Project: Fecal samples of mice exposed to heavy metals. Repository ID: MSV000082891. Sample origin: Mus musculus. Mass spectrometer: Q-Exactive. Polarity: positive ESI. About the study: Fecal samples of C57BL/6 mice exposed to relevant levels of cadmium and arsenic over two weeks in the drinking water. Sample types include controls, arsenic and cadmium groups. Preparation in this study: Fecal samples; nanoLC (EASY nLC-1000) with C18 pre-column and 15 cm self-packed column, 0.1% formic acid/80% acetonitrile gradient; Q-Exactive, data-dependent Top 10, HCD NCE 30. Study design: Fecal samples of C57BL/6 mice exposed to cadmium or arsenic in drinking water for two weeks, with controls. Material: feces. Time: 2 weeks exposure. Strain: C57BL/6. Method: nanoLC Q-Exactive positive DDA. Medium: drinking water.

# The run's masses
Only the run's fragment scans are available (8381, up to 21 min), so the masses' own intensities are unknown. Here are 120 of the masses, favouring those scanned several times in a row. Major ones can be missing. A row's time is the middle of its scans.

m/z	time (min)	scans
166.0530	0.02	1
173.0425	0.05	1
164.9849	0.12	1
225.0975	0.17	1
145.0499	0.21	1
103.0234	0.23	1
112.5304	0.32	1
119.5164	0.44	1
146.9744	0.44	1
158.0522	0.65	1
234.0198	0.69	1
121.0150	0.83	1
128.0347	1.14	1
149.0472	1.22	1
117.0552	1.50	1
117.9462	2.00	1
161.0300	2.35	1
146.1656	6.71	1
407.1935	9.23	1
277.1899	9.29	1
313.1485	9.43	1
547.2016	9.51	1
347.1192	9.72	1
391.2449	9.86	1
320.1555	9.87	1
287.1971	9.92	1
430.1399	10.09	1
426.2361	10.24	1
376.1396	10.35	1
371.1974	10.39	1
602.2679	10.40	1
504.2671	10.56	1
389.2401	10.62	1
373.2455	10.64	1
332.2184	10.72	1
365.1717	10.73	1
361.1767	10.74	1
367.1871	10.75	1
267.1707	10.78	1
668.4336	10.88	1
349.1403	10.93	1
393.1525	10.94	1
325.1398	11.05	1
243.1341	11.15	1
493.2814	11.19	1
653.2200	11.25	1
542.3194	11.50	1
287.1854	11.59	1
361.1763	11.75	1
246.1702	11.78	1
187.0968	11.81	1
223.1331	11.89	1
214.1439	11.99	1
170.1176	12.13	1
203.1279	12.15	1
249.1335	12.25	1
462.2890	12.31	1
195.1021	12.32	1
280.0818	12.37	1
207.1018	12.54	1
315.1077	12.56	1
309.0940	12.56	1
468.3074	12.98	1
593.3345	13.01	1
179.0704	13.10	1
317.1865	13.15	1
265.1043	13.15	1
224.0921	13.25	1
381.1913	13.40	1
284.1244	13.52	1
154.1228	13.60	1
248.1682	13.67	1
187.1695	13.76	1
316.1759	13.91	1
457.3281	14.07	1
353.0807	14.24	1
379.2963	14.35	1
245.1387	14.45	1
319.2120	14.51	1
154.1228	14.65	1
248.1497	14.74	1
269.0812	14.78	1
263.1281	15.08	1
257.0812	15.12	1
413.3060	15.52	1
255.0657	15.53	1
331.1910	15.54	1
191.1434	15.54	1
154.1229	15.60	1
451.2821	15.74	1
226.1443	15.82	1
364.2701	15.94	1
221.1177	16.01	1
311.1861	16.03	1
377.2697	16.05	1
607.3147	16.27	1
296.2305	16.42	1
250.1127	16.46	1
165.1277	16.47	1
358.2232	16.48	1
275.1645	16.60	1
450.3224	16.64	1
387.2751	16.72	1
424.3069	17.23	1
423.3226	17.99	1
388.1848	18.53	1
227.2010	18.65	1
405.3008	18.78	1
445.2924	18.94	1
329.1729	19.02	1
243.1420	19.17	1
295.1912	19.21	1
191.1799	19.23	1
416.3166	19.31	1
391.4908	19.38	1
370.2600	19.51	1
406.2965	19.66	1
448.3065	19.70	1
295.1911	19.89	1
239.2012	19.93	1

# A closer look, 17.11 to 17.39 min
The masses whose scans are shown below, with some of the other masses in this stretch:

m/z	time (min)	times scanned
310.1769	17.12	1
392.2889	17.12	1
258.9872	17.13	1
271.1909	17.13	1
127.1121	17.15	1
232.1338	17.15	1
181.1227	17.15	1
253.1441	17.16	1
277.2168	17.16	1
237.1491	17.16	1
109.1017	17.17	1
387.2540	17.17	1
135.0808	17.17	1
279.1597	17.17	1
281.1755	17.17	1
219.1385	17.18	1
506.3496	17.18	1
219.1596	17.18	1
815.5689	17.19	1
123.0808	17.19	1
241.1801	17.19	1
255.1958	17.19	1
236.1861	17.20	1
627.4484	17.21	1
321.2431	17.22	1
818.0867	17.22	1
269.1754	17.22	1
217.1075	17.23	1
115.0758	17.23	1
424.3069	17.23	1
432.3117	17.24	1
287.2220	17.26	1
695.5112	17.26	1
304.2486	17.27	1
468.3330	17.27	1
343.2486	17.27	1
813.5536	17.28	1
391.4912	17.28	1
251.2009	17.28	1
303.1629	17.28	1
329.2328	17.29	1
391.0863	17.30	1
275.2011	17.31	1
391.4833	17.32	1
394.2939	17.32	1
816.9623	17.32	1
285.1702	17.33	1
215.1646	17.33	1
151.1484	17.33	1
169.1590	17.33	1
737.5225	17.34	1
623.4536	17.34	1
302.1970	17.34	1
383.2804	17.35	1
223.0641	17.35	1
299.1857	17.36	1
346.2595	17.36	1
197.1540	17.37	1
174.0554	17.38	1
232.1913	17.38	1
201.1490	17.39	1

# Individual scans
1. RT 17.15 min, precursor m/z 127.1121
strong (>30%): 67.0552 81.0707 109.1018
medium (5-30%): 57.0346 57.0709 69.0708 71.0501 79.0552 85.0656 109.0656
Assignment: Composition C8H15O+; not identified further.
Annotated peaks: 109.1018: C8H13+ loss of H2O; 85.0656: C5H9O+ loss of C3H6; 81.0707: C6H9+ loss of C2H6O; 79.0552: C6H7+; 71.0501: C4H7O+ loss of C4H8; 69.0708: C5H9+ loss of C3H6O; 67.0552: C5H7+ loss of C3H8O; 57.0709: C4H9+ loss of C4H6O; 57.0346: C3H5O+ loss of C5H10

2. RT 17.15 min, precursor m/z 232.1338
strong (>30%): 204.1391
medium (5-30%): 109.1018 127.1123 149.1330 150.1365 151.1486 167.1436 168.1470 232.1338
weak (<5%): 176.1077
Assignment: Tentative composition C14H18NO2+. This spectrum alone may not be enough to confirm it.
Annotated peaks: 232.1338: precursor; 204.1391: C13H18NO+ loss of CO; 176.1077: C11H14NO+ loss of C3H4O; 149.1330: C11H17+ loss of C3HNO2; 127.1123: C8H15O+ loss of C6H3NO; 109.1018: C8H13+ loss of C6H5NO2

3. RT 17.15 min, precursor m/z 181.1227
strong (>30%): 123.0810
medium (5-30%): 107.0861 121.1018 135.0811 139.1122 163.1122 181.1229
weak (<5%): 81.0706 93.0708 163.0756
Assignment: Composition C11H17O2+; not identified further.
Annotated peaks: 181.1229: precursor; 163.1122: C11H15O+ loss of H2O; 139.1122: C9H15O+ loss of C2H2O; 135.0811: C9H11O+ loss of C2H6O; 123.0810: C8H11O+ loss of C3H6O; 121.1018: C9H13+ loss of C2H4O2; 107.0861: C8H11+ loss of C3H6O2; 93.0708: C7H9+ loss of C4H8O2

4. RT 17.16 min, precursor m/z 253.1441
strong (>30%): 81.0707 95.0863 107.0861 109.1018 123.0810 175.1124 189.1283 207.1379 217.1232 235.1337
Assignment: C14H21O4+; most likely C14H20O4 as [M+H]+. No structure assigned.
Annotated peaks: 235.1337: C14H19O3+ loss of H2O; 217.1232: C14H17O2+ loss of 2 H2O; 189.1283: C13H17O+ loss of CH2O2 + H2O; 175.1124: C12H15O+ loss of C2H6O3; 123.0810: C8H11O+ loss of C6H10O3; 109.1018: C8H13+ loss of C6H8O4; 107.0861: C8H11+ loss of C6H10O4; 95.0863: C7H11+ loss of C7H10O4; 81.0707: C6H9+ loss of C8H12O4

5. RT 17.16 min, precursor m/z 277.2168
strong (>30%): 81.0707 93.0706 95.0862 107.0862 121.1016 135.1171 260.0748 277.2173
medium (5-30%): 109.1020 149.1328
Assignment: Composition C18H29O2+; not identified further.
Annotated peaks: 277.2173: precursor; 149.1328: C11H17+ loss of C7H12O2; 135.1171: C10H15+ loss of C8H14O2; 121.1016: C9H13+ loss of C9H16O2; 109.1020: C8H13+ loss of C10H16O2; 107.0862: C8H11+ loss of C10H18O2; 95.0862: C7H11+ loss of C11H18O2; 93.0706: C7H9+ loss of C11H20O2; 81.0707: C6H9+ loss of C12H20O2

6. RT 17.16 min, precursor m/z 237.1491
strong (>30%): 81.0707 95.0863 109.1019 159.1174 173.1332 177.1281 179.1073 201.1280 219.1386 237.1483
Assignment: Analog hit: Dihydroartemisinin | CC1CCC2C(C)C(O)OC3OC4(C)CCC1C32OO4 | [M+H-2H2O]+ | delta -12.0000 | -C. Ion formula C14H21O3+. The link is tentative.
Annotated peaks: 237.1483: precursor; 219.1386: C14H19O2+ loss of H2O; 201.1280: C14H17O+ loss of 2 H2O; 179.1073: C11H15O2+ loss of C3H6O; 177.1281: C12H17O+ loss of C2H4O2; 173.1332: C13H17+ loss of CH2O2 + H2O; 159.1174: C12H15+ loss of C2H6O3; 109.1019: C8H13+ loss of C6H8O3; 95.0863: C7H11+ loss of C7H10O3; 81.0707: C6H9+ loss of C8H12O3

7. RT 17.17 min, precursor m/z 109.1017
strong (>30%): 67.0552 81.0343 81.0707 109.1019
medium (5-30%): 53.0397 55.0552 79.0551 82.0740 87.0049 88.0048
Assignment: Composition C8H13+; not identified further.
Annotated peaks: 109.1019: precursor; 81.0707: C6H9+ loss of C2H4; 79.0551: C6H7+ loss of C2H6; 67.0552: C5H7+ loss of C3H6; 55.0552: C4H7+ loss of C4H6; 53.0397: C4H5+ loss of C4H8

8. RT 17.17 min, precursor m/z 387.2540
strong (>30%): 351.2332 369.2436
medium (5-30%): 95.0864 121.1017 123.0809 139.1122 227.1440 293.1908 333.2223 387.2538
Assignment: Composition C24H35O4+; not identified further.
Annotated peaks: 387.2538: precursor; 369.2436: C24H33O3+ loss of H2O; 351.2332: C24H31O2+ loss of 2 H2O; 333.2223: C24H29O+ loss of 3 H2O; 293.1908: C21H25O+; 227.1440: C16H19O+ loss of C8H16O3; 139.1122: C9H15O+; 123.0809: C8H11O+; 121.1017: C9H13+; 95.0864: C7H11+

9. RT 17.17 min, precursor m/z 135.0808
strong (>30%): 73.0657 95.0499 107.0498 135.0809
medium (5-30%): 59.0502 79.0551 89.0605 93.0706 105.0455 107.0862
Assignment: Composition C9H11O+; not identified further.
Annotated peaks: 135.0809: precursor; 107.0862: C8H11+ loss of CO; 107.0498: C7H7O+ loss of C2H4; 95.0499: C6H7O+ loss of C3H4; 93.0706: C7H9+ loss of C2H2O; 79.0551: C6H7+ loss of C3H4O; 59.0502: C3H7O+ loss of C6H4

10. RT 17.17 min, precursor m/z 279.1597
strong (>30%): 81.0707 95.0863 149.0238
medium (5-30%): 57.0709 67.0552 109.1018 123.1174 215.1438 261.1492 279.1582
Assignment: Composition C16H23O4+; not identified further.
Annotated peaks: 279.1582: precursor; 261.1492: C16H21O3+ loss of H2O; 215.1438: C15H19O+ loss of CH2O2 + H2O; 149.0238: C8H5O3+ loss of C8H18O; 123.1174: C9H15+ loss of C7H8O4; 109.1018: C8H13+ loss of C8H10O4; 95.0863: C7H11+ loss of C9H12O4; 81.0707: C6H9+ loss of C10H14O4; 67.0552: C5H7+; 57.0709: C4H9+

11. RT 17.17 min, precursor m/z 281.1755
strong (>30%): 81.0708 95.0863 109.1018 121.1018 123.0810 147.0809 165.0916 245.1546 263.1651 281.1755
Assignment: Tentative composition C16H25O4+.
Annotated peaks: 281.1755: precursor; 263.1651: C16H23O3+ loss of H2O; 245.1546: C16H21O2+ loss of 2 H2O; 165.0916: C10H13O2+ loss of C6H12O2; 147.0809: C10H11O+ loss of C6H14O3; 123.0810: C8H11O+ loss of C8H14O3; 121.1018: C9H13+ loss of C7H12O4; 109.1018: C8H13+ loss of C8H12O4; 95.0863: C7H11+ loss of C9H14O4; 81.0708: C6H9+

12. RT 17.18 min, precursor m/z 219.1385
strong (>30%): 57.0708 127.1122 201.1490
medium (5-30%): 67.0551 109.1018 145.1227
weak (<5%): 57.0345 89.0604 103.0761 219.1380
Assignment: Composition C14H19O2+; not identified further.
Annotated peaks: 219.1380: precursor; 127.1122: C8H15O+ loss of C6H4O; 109.1018: C8H13+ loss of C6H6O2; 67.0551: C5H7+ loss of C9H12O2; 57.0708: C4H9+ loss of C10H10O2; 57.0345: C3H5O+ loss of C11H14O

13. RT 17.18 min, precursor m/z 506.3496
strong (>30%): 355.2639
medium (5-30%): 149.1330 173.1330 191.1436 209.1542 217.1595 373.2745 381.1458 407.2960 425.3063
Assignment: C29H48NO6+; most likely C29H44O6 as [M+NH4]+. No structure assigned.
Annotated peaks: 425.3063: C28H41O3+; 407.2960: C28H39O2+; 373.2745: C24H37O3+ loss of C5H11NO3; 355.2639: C24H35O2+ loss of C5H13NO4; 217.1595: C15H21O+; 209.1542: C13H21O2+; 191.1436: C13H19O+; 173.1330: C13H17+; 149.1330: C11H17+

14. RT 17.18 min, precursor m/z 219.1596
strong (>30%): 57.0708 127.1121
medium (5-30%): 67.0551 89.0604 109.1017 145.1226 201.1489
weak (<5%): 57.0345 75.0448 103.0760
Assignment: [M+H]+ of MG 8:0, C11H22O4; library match, given at the level the spectrum supports. Branching and the place of the chain on the backbone are not determined.
Annotated peaks: 201.1489: C11H21O3+ loss of H2O; 145.1226: C8H17O2+ loss of C3H6O2; 127.1121: C8H15O+ loss of C3H8O3; 109.1017: C8H13+; 103.0760: C5H11O2+ loss of C6H12O2; 89.0604: C4H9O2+ loss of C7H14O2; 75.0448: C3H7O2+ loss of C8H16O2; 67.0551: C5H7+; 57.0708: C4H9+ loss of C7H14O4; 57.0345: C3H5O+ loss of C8H18O3

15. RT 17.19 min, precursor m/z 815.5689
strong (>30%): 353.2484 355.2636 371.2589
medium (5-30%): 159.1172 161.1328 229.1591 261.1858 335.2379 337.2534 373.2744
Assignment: By mass alone: 161.1328 C12H17+, 159.1172 C12H15+.

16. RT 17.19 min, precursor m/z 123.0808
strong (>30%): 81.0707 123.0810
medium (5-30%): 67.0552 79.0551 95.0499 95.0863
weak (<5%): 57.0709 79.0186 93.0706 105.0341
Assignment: Composition C8H11O+; not identified further.
Annotated peaks: 123.0810: precursor; 95.0863: C7H11+ loss of CO; 95.0499: C6H7O+ loss of C2H4; 81.0707: C6H9+ loss of C2H2O; 79.0551: C6H7+ loss of C2H4O; 67.0552: C5H7+ loss of C3H4O; 57.0709: C4H9+ loss of C4H2O

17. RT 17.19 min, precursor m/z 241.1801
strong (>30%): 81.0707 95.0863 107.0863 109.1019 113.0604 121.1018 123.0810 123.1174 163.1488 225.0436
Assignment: C14H25O3+; most likely C14H24O3 as [M+H]+. No structure assigned.
Annotated peaks: 163.1488: C12H19+ loss of C2H6O3; 123.1174: C9H15+ loss of C5H10O3; 123.0810: C8H11O+ loss of C6H14O2; 121.1018: C9H13+ loss of C5H12O3; 113.0604: C6H9O2+ loss of C8H16O; 109.1019: C8H13+ loss of C6H12O3; 107.0863: C8H11+ loss of C6H14O3; 95.0863: C7H11+ loss of C7H14O3; 81.0707: C6H9+ loss of C8H16O3

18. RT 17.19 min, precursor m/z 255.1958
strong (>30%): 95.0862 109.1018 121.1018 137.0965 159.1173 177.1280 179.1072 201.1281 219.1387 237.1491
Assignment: C15H27O3+; most likely C15H26O3 as [M+H]+. No structure assigned.
Annotated peaks: 177.1280: C12H17O+; 159.1173: C12H15+; 137.0965: C9H13O+ loss of C6H14O2; 121.1018: C9H13+ loss of C6H14O3; 109.1018: C8H13+ loss of C7H14O3; 95.0862: C7H11+ loss of C8H16O3

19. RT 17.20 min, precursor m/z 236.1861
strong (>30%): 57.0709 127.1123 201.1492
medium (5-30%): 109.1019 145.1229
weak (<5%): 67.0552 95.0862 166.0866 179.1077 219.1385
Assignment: Elutes with scan 14, and together they fit one molecule, C11H22O4, as [M+H]+ there and [M+NH4]+ here. The ion is then C11H26NO4+.
Annotated peaks: 201.1492: C11H21O3+ loss of H2O + NH3; 145.1229: C8H17O2+ loss of C3H9NO2; 127.1123: C8H15O+; 109.1019: C8H13+; 57.0709: C4H9+ loss of C7H17NO4

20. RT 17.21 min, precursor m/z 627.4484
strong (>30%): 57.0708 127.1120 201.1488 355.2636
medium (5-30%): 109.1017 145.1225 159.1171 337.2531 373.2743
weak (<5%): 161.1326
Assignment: By mass alone: 159.1171 C12H15+, 109.1017 C8H13+, 57.0708 C4H9+.

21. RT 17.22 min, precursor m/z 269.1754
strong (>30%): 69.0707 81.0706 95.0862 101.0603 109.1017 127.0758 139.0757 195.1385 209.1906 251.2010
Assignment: Composition C15H25O4+; not identified further.
Annotated peaks: 195.1385: C12H19O2+ loss of C3H6O2; 139.0757: C8H11O2+ loss of C7H14O2; 127.0758: C7H11O2+ loss of C8H14O2; 109.1017: C8H13+ loss of C7H12O4; 101.0603: C5H9O2+ loss of C10H16O2; 95.0862: C7H11+ loss of C8H14O4; 81.0706: C6H9+ loss of C9H16O4; 69.0707: C5H9+

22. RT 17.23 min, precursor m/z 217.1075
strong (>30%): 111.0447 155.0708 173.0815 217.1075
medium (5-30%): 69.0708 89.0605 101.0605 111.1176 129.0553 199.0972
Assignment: Tentative composition C10H17O5+.
Annotated peaks: 217.1075: precursor; 199.0972: C10H15O4+ loss of H2O; 173.0815: C8H13O4+ loss of C2H4O; 155.0708: C8H11O3+ loss of C2H6O2; 129.0553: C6H9O3+ loss of C4H8O2; 111.1176: C8H15+ loss of C2H2O5; 111.0447: C6H7O2+ loss of C4H10O3; 101.0605: C5H9O2+ loss of C5H8O3; 89.0605: C4H9O2+ loss of C6H8O3; 69.0708: C5H9+ loss of C5H8O5

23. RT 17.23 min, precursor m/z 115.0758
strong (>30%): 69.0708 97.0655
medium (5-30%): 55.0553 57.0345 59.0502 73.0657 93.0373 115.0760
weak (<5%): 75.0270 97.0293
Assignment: C6H11O2+; most likely C6H10O2 as [M+H]+. No structure assigned.
Annotated peaks: 115.0760: precursor; 97.0655: C6H9O+ loss of H2O; 73.0657: C4H9O+ loss of C2H2O; 69.0708: C5H9+ loss of CH2O2; 59.0502: C3H7O+ loss of C3H4O; 57.0345: C3H5O+ loss of C3H6O; 55.0553: C4H7+ loss of C2H4O2

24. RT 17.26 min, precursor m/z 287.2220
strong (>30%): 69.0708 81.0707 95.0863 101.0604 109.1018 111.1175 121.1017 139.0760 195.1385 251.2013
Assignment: C16H31O4+; most likely C16H30O4 as [M+H]+. No structure assigned.
Annotated peaks: 251.2013: C16H27O2+ loss of 2 H2O; 139.0760: C8H11O2+; 121.1017: C9H13+; 111.1175: C8H15+ loss of C8H16O4; 109.1018: C8H13+ loss of C8H18O4; 101.0604: C5H9O2+ loss of C11H22O2; 95.0863: C7H11+ loss of C9H20O4; 81.0707: C6H9+; 69.0708: C5H9+

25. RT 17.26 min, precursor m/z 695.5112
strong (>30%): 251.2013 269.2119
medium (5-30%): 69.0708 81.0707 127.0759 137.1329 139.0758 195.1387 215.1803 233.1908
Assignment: Tentative formulas, best first: C40H71O9+, score 0.85. The first would be C40H70O9 as [M+H]+. Under C40H71O9+: peaks explained: 269.2119 C16H29O3+, 251.2013 C16H27O2+, 233.1908 C16H25O+, 215.1803 C16H23+, 195.1387 C12H19O2+, 139.0758 C8H11O2+, 137.1329 C10H17+, 127.0759 C7H11O2+, 81.0707 C6H9+, 69.0708 C5H9+.

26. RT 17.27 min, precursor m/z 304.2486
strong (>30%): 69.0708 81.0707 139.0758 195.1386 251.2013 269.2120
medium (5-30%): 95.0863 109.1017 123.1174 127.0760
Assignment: Appears at about the same time as scan 24, and the two masses fit one molecule, C16H30O4, as [M+H]+ there and [M+NH4]+ here. The ion is then C16H34NO4+.
Annotated peaks: 269.2120: C16H29O3+ loss of H2O + NH3; 251.2013: C16H27O2+ loss of 2 H2O + NH3; 139.0758: C8H11O2+; 127.0760: C7H11O2+; 123.1174: C9H15+; 109.1017: C8H13+; 95.0863: C7H11+; 81.0707: C6H9+; 69.0708: C5H9+

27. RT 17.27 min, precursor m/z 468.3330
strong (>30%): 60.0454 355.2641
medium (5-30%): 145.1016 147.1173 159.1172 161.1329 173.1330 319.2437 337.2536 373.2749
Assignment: Composition C26H46NO6+; not identified further. Likely class: Steroids and steroid derivatives.
Annotated peaks: 373.2749: C24H37O3+; 355.2641: C24H35O2+; 337.2536: C24H33O+; 319.2437: C24H31+; 173.1330: C13H17+; 161.1329: C12H17+; 159.1172: C12H15+; 147.1173: C11H15+; 145.1016: C11H13+

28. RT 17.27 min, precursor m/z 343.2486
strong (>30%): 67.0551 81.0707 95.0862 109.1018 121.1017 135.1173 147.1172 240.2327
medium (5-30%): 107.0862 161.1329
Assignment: C19H35O5+; most likely C19H34O5 as [M+H]+. No structure assigned.
Annotated peaks: 161.1329: C12H17+; 147.1172: C11H15+; 135.1173: C10H15+; 121.1017: C9H13+; 109.1018: C8H13+; 107.0862: C8H11+; 95.0862: C7H11+; 81.0707: C6H9+; 67.0551: C5H7+

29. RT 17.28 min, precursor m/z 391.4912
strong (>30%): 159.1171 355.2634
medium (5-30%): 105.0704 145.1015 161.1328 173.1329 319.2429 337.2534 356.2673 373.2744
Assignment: By mass alone: 173.1329 C13H17+, 161.1328 C12H17+, 159.1171 C12H15+, 145.1015 C11H13+, 105.0704 C8H9+.

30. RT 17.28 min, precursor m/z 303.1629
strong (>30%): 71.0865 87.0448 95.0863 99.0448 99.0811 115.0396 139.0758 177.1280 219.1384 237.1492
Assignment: Tentative formulas, best first: C15H27O4S+, score 0.86. The first would be C15H26O4S as [M+H]+. Under C15H27O4S+: assigned product ions: 237.1492 C14H21O3+, 219.1384 C14H19O2+, 177.1280 C12H17O+, 139.0758 C8H11O2+, 115.0396 C5H7O3+, 99.0811 C6H11O+, 99.0448 C5H7O2+, 95.0863 C7H11+, 87.0448 C4H7O2+, 71.0865 C5H11+.

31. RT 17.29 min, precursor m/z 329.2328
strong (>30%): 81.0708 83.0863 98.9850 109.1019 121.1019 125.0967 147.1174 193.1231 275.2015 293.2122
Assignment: Mass differences fit 2 H2O to 293.2122, 3 H2O to 275.2015. By mass alone: 125.0967 C8H13O+, 121.1019 C9H13+, 109.1019 C8H13+, 83.0863 C6H11+, 81.0708 C6H9+.

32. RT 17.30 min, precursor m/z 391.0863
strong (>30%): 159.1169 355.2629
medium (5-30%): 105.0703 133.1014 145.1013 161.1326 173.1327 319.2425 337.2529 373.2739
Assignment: By mass alone: 145.1013 C11H13+, 133.1014 C10H13+, 105.0703 C8H9+.

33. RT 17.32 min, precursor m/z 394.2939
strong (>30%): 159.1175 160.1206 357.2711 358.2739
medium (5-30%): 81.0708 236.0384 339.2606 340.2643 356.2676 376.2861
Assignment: Mass differences fit 2 H2O to 358.2739, 3 H2O to 340.2643. By mass alone: 159.1175 C12H15+, 81.0708 C6H9+.

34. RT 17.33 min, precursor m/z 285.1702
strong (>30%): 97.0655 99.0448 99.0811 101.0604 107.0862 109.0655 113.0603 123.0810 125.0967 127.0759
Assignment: C15H25O5+; most likely C15H24O5 as [M+H]+. No structure assigned.
Annotated peaks: 127.0759: C7H11O2+ loss of C8H14O3; 125.0967: C8H13O+ loss of C7H12O4; 123.0810: C8H11O+ loss of C7H14O4; 113.0603: C6H9O2+ loss of C9H16O3; 109.0655: C7H9O+ loss of C8H16O4; 107.0862: C8H11+ loss of C7H14O5; 101.0604: C5H9O2+ loss of C10H16O3; 99.0811: C6H11O+ loss of C9H14O4; 99.0448: C5H7O2+ loss of C10H18O3; 97.0655: C6H9O+ loss of C9H16O4

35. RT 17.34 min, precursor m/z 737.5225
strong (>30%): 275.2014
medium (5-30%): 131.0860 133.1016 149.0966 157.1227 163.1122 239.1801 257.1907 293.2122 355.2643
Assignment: Tentative formulas, best first: C42H73O10+, score 0.68; C41H74N2O7P+, score 0.11. The first would be C42H72O10 as [M+H]+. Under C42H73O10+: assigned ions: 355.2643 C24H35O2+, 293.2122 C18H29O3+, 275.2014 C18H27O2+, 257.1907 C18H25O+, 239.1801 C18H23+, 163.1122 C11H15O+, 157.1227 C9H17O2+, 149.0966 C10H13O+, 133.1016 C10H13+, 131.0860 C10H11+.

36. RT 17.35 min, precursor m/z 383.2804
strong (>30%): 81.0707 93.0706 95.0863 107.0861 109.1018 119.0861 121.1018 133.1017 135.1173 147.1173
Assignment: Level 3: related to the [M+H]+ ion of 5-[5-(acetyloxymethyl)-1,2,4a-trimethyl-7-oxo-3,4,8,8a-tetrahydro-2H-naphthalen-1-yl]-3-methylpentanoic acid, CC(=O)OCC1=CC(=O)CC2C1(C)CCC(C)C2(C)CCC(C)CC(=O)O, with +H4 (+4.0313 Da). Ion C22H39O5+, neutral C22H38O5. The formula is firmer than the structure.
Annotated peaks: 147.1173: C11H15+; 135.1173: C10H15+; 133.1017: C10H13+; 121.1018: C9H13+; 119.0861: C9H11+; 109.1018: C8H13+; 107.0861: C8H11+; 95.0863: C7H11+; 93.0706: C7H9+; 81.0707: C6H9+

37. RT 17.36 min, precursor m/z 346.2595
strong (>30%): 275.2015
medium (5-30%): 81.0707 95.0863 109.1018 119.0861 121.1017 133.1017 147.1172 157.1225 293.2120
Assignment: Tentatively the lipid FA 18:2;O3 (C18H32O5, [M+NH4]+).
Annotated peaks: 293.2120: C18H29O3+ loss of 2 H2O + NH3; 275.2015: C18H27O2+; 157.1225: C9H17O2+ loss of C9H19NO3; 147.1172: C11H15+; 133.1017: C10H13+; 121.1017: C9H13+; 119.0861: C9H11+; 109.1018: C8H13+; 95.0863: C7H11+; 81.0707: C6H9+

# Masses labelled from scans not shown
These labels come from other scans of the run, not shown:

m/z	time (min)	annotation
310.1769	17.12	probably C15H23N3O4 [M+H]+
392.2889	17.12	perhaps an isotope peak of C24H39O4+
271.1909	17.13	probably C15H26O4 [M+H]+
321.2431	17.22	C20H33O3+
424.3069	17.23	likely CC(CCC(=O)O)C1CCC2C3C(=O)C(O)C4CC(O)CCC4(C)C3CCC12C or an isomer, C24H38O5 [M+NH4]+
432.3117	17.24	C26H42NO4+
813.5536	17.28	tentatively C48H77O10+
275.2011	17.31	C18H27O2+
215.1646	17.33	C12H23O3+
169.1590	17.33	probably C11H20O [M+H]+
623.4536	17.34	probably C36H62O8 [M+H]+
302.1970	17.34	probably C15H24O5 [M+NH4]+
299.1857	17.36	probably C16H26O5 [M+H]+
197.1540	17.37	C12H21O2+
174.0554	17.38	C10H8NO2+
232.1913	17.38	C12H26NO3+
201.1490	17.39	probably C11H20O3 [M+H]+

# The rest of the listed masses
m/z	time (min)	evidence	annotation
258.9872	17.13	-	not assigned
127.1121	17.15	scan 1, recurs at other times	C8H15O+ (perhaps background, or a peak's tail)
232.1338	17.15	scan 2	tentatively C14H18NO2+
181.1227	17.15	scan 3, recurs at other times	C11H17O2+ (perhaps background, or a peak's tail)
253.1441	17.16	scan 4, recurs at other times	probably C14H20O4 [M+H]+ (perhaps background, or a peak's tail)
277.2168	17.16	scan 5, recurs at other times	C18H29O2+ (perhaps background, or a peak's tail)
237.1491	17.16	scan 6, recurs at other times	C14H21O3+ (perhaps background, or a peak's tail)
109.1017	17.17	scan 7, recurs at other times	C8H13+ (perhaps background, or a peak's tail)
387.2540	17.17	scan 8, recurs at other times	C24H35O4+ (perhaps background, or a peak's tail)
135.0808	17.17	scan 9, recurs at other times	C9H11O+ (perhaps background, or a peak's tail)
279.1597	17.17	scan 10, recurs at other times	C16H23O4+ (perhaps background, or a peak's tail)
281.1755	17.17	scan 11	tentatively C16H25O4+
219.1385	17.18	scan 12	C14H19O2+
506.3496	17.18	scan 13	probably C29H44O6 [M+NH4]+
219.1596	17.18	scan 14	putatively MG 8:0, C11H22O4 [M+H]+
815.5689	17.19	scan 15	not assigned
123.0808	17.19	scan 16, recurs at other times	C8H11O+ (perhaps background, or a peak's tail)
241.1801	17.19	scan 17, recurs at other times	probably C14H24O3 [M+H]+ (perhaps background, or a peak's tail)
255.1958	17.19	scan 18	probably C15H26O3 [M+H]+
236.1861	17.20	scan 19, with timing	probably [M+NH4]+ of the molecule that gives 219.1596 (putatively MG 8:0)
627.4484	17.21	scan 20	not assigned
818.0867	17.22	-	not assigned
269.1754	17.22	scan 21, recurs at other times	C15H25O4+ (perhaps background, or a peak's tail)
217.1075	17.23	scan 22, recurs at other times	tentatively C10H17O5+ (perhaps background, or a peak's tail)
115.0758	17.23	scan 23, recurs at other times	probably C6H10O2 [M+H]+ (perhaps background, or a peak's tail)
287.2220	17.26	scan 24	probably C16H30O4 [M+H]+
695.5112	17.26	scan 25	not assigned
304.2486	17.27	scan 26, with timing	probably [M+NH4]+ of the molecule that gives 287.2220 (C16H30O4)
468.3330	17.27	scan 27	C26H46NO6+
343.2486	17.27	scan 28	probably C19H34O5 [M+H]+
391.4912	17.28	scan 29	not assigned
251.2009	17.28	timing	probably [M+H-2H2O]+ of the molecule that gives 287.2220 (C16H30O4)
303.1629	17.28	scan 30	not assigned
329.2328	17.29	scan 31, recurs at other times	not assigned (perhaps background, or a peak's tail)
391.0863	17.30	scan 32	not assigned
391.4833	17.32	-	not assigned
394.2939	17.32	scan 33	not assigned
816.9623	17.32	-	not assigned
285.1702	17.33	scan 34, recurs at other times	probably C15H24O5 [M+H]+ (perhaps background, or a peak's tail)
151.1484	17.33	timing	probably [M+H-H2O]+ of the molecule that gives 169.1590 (C11H20O)
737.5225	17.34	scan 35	not assigned
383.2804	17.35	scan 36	probably C22H38O5 [M+H]+
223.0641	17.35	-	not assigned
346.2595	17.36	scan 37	tentatively FA 18:2;O3, C18H32O5 [M+NH4]+

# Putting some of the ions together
- At 17.18 min, 2 masses probably come from one molecule, putatively MG 8:0 (C11H22O4): 219.1596 [M+H]+ and 236.1861 [M+NH4]+.
- At 17.26 min, 3 masses probably come from one molecule, C16H30O4: 287.2220 [M+H]+, 304.2486 [M+NH4]+ and 251.2009 [M+H-2H2O]+.
- At 17.33 min, 2 masses probably come from one molecule, C11H20O: 169.1590 [M+H]+ and 151.1484 [M+H-H2O]+.